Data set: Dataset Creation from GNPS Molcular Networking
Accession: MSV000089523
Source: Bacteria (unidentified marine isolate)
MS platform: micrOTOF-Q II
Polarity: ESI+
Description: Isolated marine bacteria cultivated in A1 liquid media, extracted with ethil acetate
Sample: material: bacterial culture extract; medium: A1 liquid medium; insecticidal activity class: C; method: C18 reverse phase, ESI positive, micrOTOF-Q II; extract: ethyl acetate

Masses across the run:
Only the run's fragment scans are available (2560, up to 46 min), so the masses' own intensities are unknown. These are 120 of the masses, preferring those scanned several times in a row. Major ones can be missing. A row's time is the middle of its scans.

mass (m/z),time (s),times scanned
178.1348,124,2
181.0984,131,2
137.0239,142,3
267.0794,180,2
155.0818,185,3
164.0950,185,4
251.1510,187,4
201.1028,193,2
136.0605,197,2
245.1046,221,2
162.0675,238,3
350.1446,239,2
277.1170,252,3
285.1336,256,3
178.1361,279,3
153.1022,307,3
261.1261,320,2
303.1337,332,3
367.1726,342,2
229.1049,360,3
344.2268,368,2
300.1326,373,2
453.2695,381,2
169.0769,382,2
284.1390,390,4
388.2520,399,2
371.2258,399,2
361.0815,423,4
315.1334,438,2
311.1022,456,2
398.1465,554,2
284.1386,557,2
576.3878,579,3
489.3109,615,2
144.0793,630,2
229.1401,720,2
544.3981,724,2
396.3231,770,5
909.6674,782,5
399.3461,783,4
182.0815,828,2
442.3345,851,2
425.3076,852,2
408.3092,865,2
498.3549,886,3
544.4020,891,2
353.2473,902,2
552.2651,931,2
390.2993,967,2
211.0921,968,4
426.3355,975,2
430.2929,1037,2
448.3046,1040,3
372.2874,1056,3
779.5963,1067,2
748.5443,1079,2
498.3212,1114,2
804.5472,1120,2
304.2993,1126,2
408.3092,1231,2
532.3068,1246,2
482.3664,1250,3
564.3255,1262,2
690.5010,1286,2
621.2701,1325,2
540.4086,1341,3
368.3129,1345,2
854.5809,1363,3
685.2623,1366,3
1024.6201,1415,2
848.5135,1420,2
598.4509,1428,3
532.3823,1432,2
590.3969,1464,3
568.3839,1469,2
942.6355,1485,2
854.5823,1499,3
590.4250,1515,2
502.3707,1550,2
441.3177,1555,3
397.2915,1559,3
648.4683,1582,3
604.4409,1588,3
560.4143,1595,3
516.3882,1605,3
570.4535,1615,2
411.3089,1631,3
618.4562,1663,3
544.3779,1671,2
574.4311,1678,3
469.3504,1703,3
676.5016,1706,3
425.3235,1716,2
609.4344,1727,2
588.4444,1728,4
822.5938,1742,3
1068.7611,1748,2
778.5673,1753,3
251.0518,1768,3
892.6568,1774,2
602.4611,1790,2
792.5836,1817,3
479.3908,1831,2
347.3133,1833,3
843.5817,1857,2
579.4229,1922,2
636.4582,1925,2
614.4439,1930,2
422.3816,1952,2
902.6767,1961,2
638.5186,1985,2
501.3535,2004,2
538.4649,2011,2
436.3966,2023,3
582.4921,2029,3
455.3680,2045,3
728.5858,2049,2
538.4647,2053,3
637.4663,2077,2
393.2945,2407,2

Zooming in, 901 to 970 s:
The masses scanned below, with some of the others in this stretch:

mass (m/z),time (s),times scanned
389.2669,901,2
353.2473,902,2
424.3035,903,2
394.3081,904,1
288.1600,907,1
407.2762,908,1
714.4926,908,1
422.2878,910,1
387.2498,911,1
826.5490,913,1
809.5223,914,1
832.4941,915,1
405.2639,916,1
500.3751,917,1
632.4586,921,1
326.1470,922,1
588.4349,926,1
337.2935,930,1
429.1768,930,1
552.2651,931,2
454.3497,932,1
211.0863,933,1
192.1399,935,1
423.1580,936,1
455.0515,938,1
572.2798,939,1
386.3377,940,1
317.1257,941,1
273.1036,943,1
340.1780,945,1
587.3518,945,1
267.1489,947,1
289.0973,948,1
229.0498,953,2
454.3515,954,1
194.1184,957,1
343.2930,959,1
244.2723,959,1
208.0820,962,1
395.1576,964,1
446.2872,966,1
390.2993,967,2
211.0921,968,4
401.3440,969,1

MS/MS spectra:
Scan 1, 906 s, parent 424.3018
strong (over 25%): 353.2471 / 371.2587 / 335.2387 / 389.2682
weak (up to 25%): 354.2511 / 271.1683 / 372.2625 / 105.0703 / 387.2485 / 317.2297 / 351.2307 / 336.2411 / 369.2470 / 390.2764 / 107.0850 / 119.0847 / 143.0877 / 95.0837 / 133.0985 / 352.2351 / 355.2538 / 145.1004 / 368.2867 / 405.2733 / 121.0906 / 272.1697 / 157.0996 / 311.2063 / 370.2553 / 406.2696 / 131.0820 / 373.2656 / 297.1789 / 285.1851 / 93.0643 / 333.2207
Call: Likely 7-Ketodeoxycholic acid, CC(CCC(=O)O)C1CCC2C3C(=O)CC4CC(O)CCC4(C)C3CC(O)C12C or a close isomer (C24H38O5, [M+NH4]+). Confidence 0.84. Class: Steroids and steroid derivatives.
Structure candidates for C24H38O5 [M+NH4]+, most likely first:
- 7-Ketodeoxycholic acid, CC(CCC(=O)O)C1CCC2C3C(=O)CC4CC(O)CCC4(C)C3CC(O)C12C: 47%
- something else: 53%
Peaks:
- 389.2682 C24H37O4+
- 371.2587 C24H35O3+
- 353.2471 C24H33O2+
- 335.2387 C24H31O+
- 317.2297 C17H33O5+
- 119.0847 C9H11+
- 107.0850 C8H11+
- 105.0703 C8H9+

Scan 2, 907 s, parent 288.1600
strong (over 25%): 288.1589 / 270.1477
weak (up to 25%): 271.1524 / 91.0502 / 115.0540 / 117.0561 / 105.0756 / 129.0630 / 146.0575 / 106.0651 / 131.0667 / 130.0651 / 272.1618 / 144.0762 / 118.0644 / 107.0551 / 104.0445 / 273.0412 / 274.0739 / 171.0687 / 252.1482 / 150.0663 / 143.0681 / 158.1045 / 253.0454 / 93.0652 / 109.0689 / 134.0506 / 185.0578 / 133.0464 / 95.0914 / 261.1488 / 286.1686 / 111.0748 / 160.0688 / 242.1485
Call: Ion C17H22NO3+, likely [M+H]+ of C17H21NO3; structure open. Confidence 0.80.
Peaks:
- 288.1589 precursor
- 270.1477 C17H20NO2+
- 146.0575 C9H8NO+
- 130.0651 C9H8N+
- 115.0540 C9H7+
- 106.0651 C7H8N+

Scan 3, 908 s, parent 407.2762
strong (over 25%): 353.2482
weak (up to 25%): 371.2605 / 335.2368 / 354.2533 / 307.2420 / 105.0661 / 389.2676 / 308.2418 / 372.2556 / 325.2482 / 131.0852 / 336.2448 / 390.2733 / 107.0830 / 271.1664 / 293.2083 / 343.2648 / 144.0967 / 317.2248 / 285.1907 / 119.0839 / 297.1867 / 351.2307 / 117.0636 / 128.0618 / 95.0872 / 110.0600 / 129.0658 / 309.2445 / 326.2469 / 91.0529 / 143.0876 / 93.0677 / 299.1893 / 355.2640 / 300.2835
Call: Comes out with scan 1, and the two masses fit one molecule, C24H38O5, as [M+NH4]+ there and [M+H]+ here. That would make the ion C24H39O5+.
Peaks:
- 389.2676 C24H37O4+
- 371.2605 C24H35O3+
- 353.2482 C24H33O2+
- 335.2368 C24H31O+
- 325.2482 C23H33O+
- 307.2420 C23H31+
- 131.0852 C10H11+

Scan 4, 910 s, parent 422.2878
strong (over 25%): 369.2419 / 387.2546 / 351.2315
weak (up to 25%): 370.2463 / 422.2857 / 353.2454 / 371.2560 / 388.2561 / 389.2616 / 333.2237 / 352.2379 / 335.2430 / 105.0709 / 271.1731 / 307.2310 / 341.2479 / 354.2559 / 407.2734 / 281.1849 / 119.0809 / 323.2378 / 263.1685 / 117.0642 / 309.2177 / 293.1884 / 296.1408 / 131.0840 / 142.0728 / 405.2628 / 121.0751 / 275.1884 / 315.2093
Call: Ion C24H40NO5+, likely [M+NH4]+ of C24H36O5; structure open. Confidence 0.97. Class: Steroids and steroid derivatives.
Structure candidates for C24H36O5 [M+NH4]+, most likely first:
- 3a-7,12-diketo-cholanic-acid, CC(CCC(=O)O)C1CCC2C3C(=O)CC4CC(O)CCC4(C)C3CC(=O)C12C: 15%
- 3alpha,12alpha-Dihydroxy-6-oxo-5beta-chol-7-en-24-oic Acid, CC(CCC(=O)O)C1CCC2C3=CC(=O)C4CC(O)CCC4(C)C3CC(O)C21C: 6%
- 6,7-diketolithocholic acid, CC(CCC(=O)O)C1CCC2C3C(=O)C(=O)C4CC(O)CCC4(C)C3CCC12C: 5%
- something else: 74%
Peaks:
- 422.2857 precursor
- 387.2546 C24H35O4+
- 369.2419 C24H33O3+
- 351.2315 C24H31O2+
- 333.2237 C24H29O+

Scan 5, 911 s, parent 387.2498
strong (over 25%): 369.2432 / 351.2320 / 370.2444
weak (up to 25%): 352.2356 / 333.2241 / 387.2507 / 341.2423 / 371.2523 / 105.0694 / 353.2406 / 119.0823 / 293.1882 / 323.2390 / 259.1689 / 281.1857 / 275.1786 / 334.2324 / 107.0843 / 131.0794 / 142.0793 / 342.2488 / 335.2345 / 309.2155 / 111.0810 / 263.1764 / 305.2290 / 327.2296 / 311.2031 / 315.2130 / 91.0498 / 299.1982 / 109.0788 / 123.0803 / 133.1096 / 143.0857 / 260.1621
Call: Comes out with scan 4, and together they fit one molecule, C24H36O5, as [M+NH4]+ there and [M+H-H2O]+ here. So this ion is probably C24H35O4+.
Peaks:
- 387.2507 precursor
- 369.2432 C24H33O3+
- 351.2320 C24H31O2+
- 341.2423 C23H33O2+
- 323.2390 C23H31O+
- 293.1882 C21H25O+
- 259.1689 C17H23O2+
- 105.0694 C8H9+

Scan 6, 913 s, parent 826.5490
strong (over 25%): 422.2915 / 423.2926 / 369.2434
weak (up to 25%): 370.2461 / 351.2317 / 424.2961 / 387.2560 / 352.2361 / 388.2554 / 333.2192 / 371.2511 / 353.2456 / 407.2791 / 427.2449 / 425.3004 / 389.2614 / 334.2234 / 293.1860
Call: Ion C48H76NO10+, likely [2M+NH4]+ of C24H36O5; structure open. Confidence 0.91. Class: Steroids and steroid derivatives. Another ion of the same compound would help confirm this.
Peaks:
- 422.2915 C24H40NO5+
- 370.2461 C16H36NO8+
- 351.2317 C24H31O2+

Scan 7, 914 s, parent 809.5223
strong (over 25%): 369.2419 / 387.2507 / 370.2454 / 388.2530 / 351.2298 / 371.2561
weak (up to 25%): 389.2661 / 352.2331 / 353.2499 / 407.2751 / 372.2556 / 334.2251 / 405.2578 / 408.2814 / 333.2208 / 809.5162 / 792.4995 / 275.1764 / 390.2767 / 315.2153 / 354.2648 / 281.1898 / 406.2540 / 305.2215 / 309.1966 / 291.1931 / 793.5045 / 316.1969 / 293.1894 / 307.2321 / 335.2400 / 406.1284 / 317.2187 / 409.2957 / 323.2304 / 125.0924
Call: Appears at about the same time as scan 6, and together they fit one molecule, C24H36O5, as [2M+NH4]+ there and [2M+H]+ here. So this ion is probably C48H73O10+.
Peaks:
- 809.5162 precursor
- 389.2661 C24H37O4+
- 387.2507 C24H35O4+
- 371.2561 C24H35O3+
- 369.2419 C24H33O3+
- 351.2298 C24H31O2+
- 333.2208 C24H29O+
- 315.2153 C17H31O5+
- 281.1898 C20H25O+
- 275.1764 C21H23+

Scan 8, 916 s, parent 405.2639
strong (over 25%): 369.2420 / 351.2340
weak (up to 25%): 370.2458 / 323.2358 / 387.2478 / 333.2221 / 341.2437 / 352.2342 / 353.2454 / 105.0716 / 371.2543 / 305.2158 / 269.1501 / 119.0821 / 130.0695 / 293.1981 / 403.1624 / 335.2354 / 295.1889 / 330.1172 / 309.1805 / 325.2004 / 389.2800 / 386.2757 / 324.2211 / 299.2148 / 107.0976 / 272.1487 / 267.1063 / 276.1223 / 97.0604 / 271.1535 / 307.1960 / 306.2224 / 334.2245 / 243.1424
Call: Comes out with scan 6, and together they fit one molecule, C24H36O5, as [2M+NH4]+ there and [M+H]+ here. The ion is then C24H37O5+.
Structure candidates for C24H36O5 [M+H]+, most likely first:
- 3a-7,12-diketo-cholanic-acid, CC(CCC(=O)O)C1CCC2C3C(=O)CC4CC(O)CCC4(C)C3CC(=O)C12C: 11%
- 3alpha,12alpha-Dihydroxy-6-oxo-5beta-chol-7-en-24-oic Acid, CC(CCC(=O)O)C1CCC2C3=CC(=O)C4CC(O)CCC4(C)C3CC(O)C21C: 7%
- 3alpha,11-Dihydroxy-12-oxo-5beta-chol-9(11)-en-24-oic Acid, CC(CCC(=O)O)C1CCC2C3CCC4CC(O)CCC4(C)C3=C(O)C(=O)C12C: 5%
- 6,7-diketolithocholic acid, CC(CCC(=O)O)C1CCC2C3C(=O)C(=O)C4CC(O)CCC4(C)C3CCC12C: 3%
- something else: 74%
Peaks:
- 387.2478 C24H35O4+
- 369.2420 C24H33O3+
- 351.2340 C24H31O2+
- 341.2437 C23H33O2+
- 333.2221 C24H29O+
- 323.2358 C23H31O+

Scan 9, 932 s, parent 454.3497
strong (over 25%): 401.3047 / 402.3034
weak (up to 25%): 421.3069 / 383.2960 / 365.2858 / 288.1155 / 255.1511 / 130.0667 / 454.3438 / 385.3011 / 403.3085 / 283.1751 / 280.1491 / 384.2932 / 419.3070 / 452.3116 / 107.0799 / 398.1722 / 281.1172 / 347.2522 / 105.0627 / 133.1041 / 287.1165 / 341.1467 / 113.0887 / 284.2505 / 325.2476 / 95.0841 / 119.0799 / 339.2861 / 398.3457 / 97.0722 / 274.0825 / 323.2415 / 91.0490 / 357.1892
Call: Best ion formula, uncertain: C26H48NO5+. Confidence 0.60.
Structure candidates for C26H44O5 [M+NH4]+, most likely first:
- CCC1C(O)C2C3CCC(C(C)CCC(=O)O)C3(C)CC(O)C2C2(C)CCC(O)CC12: 29%
- Dihomocholic acid, CC(CCCCC(=O)O)C1CCC2C3C(O)CC4CC(O)CCC4(C)C3CC(O)C12C: 10%
- CC(CCC(=O)O)C1CCC2C3C(O)C(CCO)C4CC(O)CCC4(C)C3CCC12C: 3%
- CCOC(=O)CCC(C)C1CCC2C3C(O)C(O)C4CC(O)CCC4(C)C3CCC12C: 3%
- something else: 55%
Peaks:
- 401.3047 C26H41O3+
- 383.2960 C26H39O2+
- 365.2858 C26H37O+

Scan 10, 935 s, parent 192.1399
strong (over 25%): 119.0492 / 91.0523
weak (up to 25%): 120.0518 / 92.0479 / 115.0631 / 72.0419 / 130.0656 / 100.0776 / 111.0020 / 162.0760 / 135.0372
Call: Ion formula C12H18NO+; adduct and structure open. Confidence 1.00. Class: Benzene and substituted derivatives.
Peaks:
- 130.0656 C9H8N+
- 119.0492 C8H7O+
- 92.0479 C6H6N+
- 91.0523 C7H7+

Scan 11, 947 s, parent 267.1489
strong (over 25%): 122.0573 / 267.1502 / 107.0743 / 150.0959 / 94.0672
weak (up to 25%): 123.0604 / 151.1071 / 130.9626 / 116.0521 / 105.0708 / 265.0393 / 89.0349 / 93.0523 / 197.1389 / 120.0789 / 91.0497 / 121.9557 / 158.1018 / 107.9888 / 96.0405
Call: Ranked ion formulas (unconfirmed): C9H23N4O3S+ 0.08.

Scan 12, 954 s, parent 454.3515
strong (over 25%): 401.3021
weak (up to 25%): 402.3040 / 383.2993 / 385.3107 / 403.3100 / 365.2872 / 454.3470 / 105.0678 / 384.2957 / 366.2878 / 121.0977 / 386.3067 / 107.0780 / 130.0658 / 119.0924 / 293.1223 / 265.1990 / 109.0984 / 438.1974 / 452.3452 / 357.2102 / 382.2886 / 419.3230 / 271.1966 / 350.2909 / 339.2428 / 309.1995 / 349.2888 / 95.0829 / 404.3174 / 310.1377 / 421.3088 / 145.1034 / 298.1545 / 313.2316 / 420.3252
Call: Best ion formula, uncertain: C26H48NO5+. Confidence 0.61.
Structure candidates for C26H44O5 [M+NH4]+, most likely first:
- CCC1C(O)C2C3CCC(C(C)CCC(=O)O)C3(C)CC(O)C2C2(C)CCC(O)CC12: 6%
- CCOC(=O)CCC(C)C1CCC2C3C(O)C(O)C4CC(O)CCC4(C)C3CCC12C: 6%
- CCC1C(O)C2C(CC(O)C3(C)C(C(C)CCC(=O)O)CCC23)C2(C)CCC(O)CC12: 3%
- something else: 85%
Peaks:
- 454.3470 precursor
- 401.3021 C26H41O3+
- 386.3067 C25H40NO2+
- 105.0678 C8H9+

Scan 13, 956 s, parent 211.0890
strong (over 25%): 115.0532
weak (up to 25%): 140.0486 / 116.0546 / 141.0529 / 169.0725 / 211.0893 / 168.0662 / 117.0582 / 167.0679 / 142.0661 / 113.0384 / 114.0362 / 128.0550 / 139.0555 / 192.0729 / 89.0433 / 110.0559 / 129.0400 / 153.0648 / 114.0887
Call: Best ion formula, uncertain: C13H11N2O+. A better scan would help confirm this. Confidence 0.67.
Peaks:
- 140.0486 C10H6N+
- 115.0532 C9H7+

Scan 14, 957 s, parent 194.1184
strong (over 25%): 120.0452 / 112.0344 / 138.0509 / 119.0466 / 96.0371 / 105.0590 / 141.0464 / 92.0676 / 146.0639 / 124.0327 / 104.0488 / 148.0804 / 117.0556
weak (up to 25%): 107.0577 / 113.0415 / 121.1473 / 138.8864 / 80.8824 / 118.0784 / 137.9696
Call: Ion C11H16NO2+, likely [M+H]+ of C11H15NO2; structure open. Much of the strong signal is not assigned to this ion.

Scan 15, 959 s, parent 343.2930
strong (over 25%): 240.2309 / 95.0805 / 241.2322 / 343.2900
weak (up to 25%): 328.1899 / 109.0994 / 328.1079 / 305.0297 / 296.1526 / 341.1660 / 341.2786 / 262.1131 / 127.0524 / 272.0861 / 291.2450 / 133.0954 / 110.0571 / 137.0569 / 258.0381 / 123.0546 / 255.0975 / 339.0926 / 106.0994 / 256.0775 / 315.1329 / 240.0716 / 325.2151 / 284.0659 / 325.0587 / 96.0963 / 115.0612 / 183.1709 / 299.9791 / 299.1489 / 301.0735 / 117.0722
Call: Best ion formula, uncertain: C19H39N2O3+.

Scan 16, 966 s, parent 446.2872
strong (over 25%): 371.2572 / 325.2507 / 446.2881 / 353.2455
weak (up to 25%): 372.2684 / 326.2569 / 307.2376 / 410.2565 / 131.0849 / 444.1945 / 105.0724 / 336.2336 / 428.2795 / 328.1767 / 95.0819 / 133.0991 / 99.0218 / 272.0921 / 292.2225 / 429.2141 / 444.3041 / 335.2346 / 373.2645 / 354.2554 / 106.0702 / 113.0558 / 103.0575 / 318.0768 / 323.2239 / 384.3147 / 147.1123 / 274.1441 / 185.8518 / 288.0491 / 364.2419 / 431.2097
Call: Ion formula C26H40NO5+; adduct and structure open. Confidence 0.98. Class: Steroids and steroid derivatives.
Peaks:
- 446.2881 precursor
- 428.2795 C26H38NO4+
- 371.2572 C24H35O3+
- 353.2455 C24H33O2+
- 336.2336 C23H30NO+
- 335.2346 C24H31O+
- 325.2507 C23H33O+
- 307.2376 C23H31+
- 274.1441 C16H20NO3+
- 133.0991 C10H13+
- 131.0849 C10H11+

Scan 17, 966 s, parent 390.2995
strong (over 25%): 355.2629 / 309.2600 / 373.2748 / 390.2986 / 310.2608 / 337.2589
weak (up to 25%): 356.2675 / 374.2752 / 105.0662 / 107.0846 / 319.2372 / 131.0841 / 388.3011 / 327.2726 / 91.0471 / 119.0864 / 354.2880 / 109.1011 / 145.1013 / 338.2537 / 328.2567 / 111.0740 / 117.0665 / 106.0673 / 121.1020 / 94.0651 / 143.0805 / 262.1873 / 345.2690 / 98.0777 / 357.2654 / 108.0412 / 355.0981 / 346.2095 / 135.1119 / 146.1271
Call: Ion formula C24H40NO3+; adduct and structure open. Confidence 0.99. Class: Steroids and steroid derivatives.
Peaks:
- 390.2986 precursor
- 373.2748 C24H37O3+
- 355.2629 C24H35O2+
- 319.2372 C24H31+
- 145.1013 C11H13+
- 131.0841 C10H11+
- 119.0864 C9H11+
- 109.1011 C8H13+
- 107.0846 C8H11+

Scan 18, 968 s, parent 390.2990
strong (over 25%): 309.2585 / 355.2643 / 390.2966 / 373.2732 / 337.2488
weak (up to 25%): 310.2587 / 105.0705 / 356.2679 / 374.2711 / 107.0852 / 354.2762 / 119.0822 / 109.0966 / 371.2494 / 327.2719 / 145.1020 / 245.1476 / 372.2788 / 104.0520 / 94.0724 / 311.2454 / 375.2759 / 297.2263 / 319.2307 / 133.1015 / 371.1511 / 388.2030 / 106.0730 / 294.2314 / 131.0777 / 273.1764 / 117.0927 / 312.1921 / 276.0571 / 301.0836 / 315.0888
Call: Ion formula C24H40NO3+; adduct and structure open. Confidence 0.99. Class: Steroids and steroid derivatives.
Peaks:
- 390.2966 precursor
- 374.2711 C23H36NO3+
- 373.2732 C24H37O3+
- 355.2643 C24H35O2+
- 354.2762 C24H36NO+
- 337.2488 C24H33O+
- 309.2585 C23H33+
- 107.0852 C8H11+
- 105.0705 C8H9+

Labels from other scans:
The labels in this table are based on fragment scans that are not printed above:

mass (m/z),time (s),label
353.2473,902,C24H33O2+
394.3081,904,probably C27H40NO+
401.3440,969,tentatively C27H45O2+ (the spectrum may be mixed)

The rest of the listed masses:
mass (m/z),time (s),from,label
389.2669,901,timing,probably [M+H-H2O]+ of the molecule that gives 424.3035 (likely 7-Ketodeoxycholic acid or an isomer)
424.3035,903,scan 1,"likely 7-Ketodeoxycholic acid or an isomer, C24H38O5 [M+NH4]+"
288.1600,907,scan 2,probably C17H21NO3 [M+H]+
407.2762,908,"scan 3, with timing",probably [M+H]+ of the molecule that gives 424.3035 (likely 7-Ketodeoxycholic acid or an isomer)
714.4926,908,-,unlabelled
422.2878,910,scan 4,probably C24H36O5 [M+NH4]+
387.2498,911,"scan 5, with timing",probably [M+H-H2O]+ of the molecule that gives 422.2878 (C24H36O5)
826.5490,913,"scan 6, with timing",probably [2M+NH4]+ of the molecule that gives 405.2639 (C24H36O5)
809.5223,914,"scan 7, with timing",probably [2M+H]+ of the molecule that gives 405.2639 (C24H36O5)
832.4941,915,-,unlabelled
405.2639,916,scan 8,probably C24H36O5 [M+H]+
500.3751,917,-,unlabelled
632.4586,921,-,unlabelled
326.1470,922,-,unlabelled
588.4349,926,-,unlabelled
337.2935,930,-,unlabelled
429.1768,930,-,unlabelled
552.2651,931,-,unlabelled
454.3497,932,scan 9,tentatively C26H48NO5+
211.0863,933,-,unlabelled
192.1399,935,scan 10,C12H18NO+
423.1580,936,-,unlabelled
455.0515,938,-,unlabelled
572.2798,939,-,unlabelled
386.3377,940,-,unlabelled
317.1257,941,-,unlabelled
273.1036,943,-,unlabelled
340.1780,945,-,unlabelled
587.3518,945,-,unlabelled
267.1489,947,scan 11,unlabelled
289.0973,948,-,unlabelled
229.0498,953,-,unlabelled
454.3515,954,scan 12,tentatively C26H48NO5+
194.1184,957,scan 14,probably C11H15NO2 [M+H]+ (the spectrum may be mixed)
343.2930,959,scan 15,tentatively C19H39N2O3+
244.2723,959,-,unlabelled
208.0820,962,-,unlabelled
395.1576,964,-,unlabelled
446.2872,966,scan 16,C26H40NO5+
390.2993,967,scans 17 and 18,C24H40NO3+
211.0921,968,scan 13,tentatively C13H11N2O+

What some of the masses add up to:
- At 903 s, 3 masses probably come from one molecule, likely 7-Ketodeoxycholic acid or an isomer (C24H38O5): 424.3035 [M+NH4]+, 407.2762 [M+H]+ and 389.2669 [M+H-H2O]+.
- At 910 s, 2 masses probably come from one molecule, C24H36O5: 422.2878 [M+NH4]+ and 387.2498 [M+H-H2O]+.
- At 916 s, 3 masses probably come from one molecule, C24H36O5: 405.2639 [M+H]+, 809.5223 [2M+H]+ and 826.5490 [2M+NH4]+.